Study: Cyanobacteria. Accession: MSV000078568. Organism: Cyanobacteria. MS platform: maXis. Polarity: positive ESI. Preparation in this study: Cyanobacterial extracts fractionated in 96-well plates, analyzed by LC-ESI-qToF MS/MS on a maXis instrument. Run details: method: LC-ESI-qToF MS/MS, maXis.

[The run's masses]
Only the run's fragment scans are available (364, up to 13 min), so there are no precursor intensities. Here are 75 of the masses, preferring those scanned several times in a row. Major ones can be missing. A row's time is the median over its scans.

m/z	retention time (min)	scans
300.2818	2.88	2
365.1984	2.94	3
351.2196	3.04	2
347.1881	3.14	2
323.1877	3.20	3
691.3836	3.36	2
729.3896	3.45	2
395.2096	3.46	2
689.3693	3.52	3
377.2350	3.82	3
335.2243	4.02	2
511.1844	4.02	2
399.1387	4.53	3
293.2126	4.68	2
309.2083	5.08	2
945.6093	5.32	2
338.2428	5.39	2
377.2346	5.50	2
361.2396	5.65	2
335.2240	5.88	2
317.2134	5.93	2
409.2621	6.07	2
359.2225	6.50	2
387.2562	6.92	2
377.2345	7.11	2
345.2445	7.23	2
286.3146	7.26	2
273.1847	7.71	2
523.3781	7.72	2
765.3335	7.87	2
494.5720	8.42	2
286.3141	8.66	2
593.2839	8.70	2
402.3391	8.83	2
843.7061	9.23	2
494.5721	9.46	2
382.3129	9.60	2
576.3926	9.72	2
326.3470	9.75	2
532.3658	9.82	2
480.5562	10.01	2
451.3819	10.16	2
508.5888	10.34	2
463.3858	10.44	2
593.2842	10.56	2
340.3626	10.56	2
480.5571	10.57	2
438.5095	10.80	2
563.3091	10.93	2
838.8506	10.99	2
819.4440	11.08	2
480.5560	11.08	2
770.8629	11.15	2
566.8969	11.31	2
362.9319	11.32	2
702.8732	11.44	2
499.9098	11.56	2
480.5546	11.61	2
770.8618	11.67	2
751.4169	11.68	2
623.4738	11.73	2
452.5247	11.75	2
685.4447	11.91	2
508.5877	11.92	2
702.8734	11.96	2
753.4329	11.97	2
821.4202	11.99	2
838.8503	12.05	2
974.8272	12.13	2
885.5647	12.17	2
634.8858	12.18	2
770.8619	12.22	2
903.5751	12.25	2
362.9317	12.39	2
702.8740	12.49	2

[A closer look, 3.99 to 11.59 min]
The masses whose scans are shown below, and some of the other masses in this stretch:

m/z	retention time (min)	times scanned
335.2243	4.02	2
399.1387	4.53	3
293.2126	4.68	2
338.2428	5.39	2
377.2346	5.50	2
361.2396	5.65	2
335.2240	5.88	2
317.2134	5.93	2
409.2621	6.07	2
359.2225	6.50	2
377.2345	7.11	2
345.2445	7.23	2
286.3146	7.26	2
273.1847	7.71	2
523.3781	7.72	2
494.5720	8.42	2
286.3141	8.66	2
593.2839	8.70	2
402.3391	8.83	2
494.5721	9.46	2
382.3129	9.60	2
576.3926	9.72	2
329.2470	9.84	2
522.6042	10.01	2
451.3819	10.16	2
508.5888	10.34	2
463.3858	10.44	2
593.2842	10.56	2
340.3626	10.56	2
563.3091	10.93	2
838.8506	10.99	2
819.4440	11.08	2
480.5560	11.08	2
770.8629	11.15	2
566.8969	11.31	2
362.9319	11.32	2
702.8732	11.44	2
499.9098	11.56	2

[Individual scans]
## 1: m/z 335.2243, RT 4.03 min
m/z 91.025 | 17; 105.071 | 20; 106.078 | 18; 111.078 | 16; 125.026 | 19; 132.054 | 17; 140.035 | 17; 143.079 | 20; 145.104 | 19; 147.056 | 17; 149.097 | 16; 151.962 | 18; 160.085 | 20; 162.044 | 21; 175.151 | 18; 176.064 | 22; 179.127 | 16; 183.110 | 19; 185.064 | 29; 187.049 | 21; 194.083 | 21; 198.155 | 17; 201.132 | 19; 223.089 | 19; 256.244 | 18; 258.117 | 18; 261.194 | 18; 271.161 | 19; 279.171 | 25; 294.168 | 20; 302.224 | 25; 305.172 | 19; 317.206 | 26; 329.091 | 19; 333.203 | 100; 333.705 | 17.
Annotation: Tentative composition C20H31O4+. A better scan would help confirm this.

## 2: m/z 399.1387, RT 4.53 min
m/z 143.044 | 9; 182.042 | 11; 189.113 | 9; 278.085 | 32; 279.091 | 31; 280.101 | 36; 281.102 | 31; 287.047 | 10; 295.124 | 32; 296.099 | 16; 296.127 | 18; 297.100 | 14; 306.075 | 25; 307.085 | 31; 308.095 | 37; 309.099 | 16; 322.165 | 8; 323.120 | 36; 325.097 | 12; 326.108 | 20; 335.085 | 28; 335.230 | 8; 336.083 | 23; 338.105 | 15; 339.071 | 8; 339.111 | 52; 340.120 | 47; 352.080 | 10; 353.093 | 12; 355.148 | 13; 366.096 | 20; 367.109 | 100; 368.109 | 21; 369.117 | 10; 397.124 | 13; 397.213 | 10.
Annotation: Neutral losses: CH4O to 367.109, CO2 to 355.148, C2H6O to 353.093. Tentative composition C24H19N2O4+.

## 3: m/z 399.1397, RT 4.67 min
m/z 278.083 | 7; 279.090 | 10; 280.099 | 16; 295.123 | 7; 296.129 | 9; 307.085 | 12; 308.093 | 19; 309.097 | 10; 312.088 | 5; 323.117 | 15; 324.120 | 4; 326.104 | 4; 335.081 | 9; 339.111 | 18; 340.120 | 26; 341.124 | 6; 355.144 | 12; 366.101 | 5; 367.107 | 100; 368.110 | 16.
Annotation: Assigned ions: 367.107 C23H15N2O3+, 308.093 C18H14NO4+. Tentative composition C24H19N2O4+.

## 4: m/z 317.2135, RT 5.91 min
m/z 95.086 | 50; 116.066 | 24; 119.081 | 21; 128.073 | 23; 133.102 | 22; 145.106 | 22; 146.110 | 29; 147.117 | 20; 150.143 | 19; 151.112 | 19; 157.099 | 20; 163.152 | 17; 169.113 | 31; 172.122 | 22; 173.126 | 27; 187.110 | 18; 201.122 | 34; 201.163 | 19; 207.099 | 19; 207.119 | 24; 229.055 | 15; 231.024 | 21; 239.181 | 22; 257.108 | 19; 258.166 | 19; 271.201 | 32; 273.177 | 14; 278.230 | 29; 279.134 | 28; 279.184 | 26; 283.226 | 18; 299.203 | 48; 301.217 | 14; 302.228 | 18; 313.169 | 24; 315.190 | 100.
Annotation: Neutral losses: H2O to 299.203. Assigned ions: 299.203 C20H27O2+, 95.086 C7H11+. Tentative composition C20H29O3+.

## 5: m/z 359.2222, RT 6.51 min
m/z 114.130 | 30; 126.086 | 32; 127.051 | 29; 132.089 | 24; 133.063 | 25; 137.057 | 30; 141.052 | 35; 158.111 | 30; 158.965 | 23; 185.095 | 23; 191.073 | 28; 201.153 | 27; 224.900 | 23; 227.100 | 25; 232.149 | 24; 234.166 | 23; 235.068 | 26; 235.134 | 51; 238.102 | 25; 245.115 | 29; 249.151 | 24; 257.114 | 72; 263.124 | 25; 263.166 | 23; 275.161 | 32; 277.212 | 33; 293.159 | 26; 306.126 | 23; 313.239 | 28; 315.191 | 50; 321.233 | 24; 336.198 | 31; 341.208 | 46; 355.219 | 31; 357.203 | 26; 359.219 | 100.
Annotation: Neutral losses: H2O to 341.208. Tentative composition C20H32NaO4+. A better scan would help confirm this.

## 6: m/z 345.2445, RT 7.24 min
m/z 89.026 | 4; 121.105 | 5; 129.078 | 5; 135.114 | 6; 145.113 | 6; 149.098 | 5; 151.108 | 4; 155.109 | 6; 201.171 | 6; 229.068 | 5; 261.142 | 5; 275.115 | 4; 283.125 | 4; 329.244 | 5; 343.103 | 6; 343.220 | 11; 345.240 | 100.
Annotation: Tentative composition C22H33O3+. A better scan would help confirm this.

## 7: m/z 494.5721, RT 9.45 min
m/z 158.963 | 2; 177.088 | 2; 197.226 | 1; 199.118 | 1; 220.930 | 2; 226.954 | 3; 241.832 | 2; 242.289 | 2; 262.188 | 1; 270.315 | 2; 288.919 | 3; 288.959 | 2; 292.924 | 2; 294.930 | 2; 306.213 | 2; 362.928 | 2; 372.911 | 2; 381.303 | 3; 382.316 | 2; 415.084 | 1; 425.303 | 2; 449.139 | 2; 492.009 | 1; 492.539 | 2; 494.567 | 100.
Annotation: Tentative composition C34H72N+. A better scan would help confirm this.

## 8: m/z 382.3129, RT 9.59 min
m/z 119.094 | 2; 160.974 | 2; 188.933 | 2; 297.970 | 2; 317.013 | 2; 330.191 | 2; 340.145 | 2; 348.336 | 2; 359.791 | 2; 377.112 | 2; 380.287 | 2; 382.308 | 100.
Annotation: Tentative composition C24H41NNaO+. This ion alone may not settle the call.

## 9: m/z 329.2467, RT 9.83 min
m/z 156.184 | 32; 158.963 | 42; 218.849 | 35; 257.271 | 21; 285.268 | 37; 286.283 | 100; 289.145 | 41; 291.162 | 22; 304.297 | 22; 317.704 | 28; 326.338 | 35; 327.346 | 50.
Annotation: Tentative composition C20H34NaO2+. This ion alone may not settle the call. Some main peaks are unassigned, so the spectrum may be mixed.

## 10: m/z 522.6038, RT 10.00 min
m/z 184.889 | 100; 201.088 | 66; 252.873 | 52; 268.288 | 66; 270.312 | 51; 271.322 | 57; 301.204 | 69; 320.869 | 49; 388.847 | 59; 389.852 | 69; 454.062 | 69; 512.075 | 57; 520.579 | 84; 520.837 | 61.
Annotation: Tentative composition C36H76N+. A better scan would help confirm this.

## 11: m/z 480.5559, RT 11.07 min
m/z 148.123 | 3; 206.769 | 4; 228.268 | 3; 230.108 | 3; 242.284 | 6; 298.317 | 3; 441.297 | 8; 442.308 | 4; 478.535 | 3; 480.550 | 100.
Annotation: Tentative composition C33H70N+. A better scan would help confirm this.

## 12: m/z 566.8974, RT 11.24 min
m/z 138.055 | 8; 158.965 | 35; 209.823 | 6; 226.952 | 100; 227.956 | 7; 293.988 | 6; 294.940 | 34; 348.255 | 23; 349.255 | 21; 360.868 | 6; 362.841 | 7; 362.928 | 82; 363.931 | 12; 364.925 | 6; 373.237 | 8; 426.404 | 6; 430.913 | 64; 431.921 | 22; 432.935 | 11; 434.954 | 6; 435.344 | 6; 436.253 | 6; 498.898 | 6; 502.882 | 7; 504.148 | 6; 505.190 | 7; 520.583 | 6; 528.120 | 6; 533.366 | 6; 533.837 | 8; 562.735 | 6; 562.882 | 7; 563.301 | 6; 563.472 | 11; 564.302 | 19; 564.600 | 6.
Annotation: Reads as inorganic or metal-containing ion.

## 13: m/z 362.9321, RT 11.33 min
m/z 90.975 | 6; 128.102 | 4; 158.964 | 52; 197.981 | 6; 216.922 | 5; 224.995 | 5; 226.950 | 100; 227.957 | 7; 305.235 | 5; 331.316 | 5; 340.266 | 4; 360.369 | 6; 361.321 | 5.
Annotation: Reads as inorganic or metal-containing ion.

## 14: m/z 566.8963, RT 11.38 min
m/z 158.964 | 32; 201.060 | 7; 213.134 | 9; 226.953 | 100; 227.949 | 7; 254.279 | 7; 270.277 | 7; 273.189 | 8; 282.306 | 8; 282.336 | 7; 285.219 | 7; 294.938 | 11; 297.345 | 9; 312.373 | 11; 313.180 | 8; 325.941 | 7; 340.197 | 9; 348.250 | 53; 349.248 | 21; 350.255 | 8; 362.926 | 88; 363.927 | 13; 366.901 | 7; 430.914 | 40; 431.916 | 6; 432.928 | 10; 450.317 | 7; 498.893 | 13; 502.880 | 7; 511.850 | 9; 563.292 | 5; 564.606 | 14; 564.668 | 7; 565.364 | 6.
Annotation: Reads as inorganic or metal-containing ion. A better scan would help confirm this.

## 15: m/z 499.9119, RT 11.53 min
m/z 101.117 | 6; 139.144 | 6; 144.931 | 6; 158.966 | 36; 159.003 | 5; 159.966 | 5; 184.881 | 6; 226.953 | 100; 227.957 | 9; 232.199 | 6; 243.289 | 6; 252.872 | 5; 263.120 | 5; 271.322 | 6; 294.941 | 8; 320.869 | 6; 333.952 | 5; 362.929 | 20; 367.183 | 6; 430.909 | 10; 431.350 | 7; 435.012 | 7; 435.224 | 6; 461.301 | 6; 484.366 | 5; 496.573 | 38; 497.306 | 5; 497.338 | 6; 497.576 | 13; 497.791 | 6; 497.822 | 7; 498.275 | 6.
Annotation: Reads as inorganic or metal-containing ion.

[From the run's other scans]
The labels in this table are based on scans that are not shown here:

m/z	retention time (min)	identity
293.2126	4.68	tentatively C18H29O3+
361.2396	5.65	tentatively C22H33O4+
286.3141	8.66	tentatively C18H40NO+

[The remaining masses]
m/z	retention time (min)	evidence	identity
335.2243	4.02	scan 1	tentatively C20H31O4+
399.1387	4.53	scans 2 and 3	tentatively C24H19N2O4+
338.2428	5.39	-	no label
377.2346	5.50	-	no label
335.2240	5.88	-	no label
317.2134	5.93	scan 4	tentatively C20H29O3+
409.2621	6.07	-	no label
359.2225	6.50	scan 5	tentatively C20H32NaO4+
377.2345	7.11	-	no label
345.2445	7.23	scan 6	tentatively C22H33O3+
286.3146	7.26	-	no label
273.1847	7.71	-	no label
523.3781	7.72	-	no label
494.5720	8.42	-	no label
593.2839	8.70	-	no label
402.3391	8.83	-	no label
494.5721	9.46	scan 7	tentatively C34H72N+
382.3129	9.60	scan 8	tentatively C24H41NNaO+
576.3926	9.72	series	probably an ethoxylated polymer, one of a series with steps of C2H4O
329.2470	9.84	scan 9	tentatively C20H34NaO2+ (the spectrum may be mixed)
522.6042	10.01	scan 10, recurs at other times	tentatively C36H76N+ (perhaps background, or a peak's tail)
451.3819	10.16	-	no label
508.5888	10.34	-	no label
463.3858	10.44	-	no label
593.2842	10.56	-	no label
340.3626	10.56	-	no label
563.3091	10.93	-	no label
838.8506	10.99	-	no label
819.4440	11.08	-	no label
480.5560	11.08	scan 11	tentatively C33H70N+
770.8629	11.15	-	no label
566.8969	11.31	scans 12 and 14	probably an inorganic or metal-containing ion
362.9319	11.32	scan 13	probably an inorganic or metal-containing ion
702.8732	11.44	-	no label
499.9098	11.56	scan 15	probably an inorganic or metal-containing ion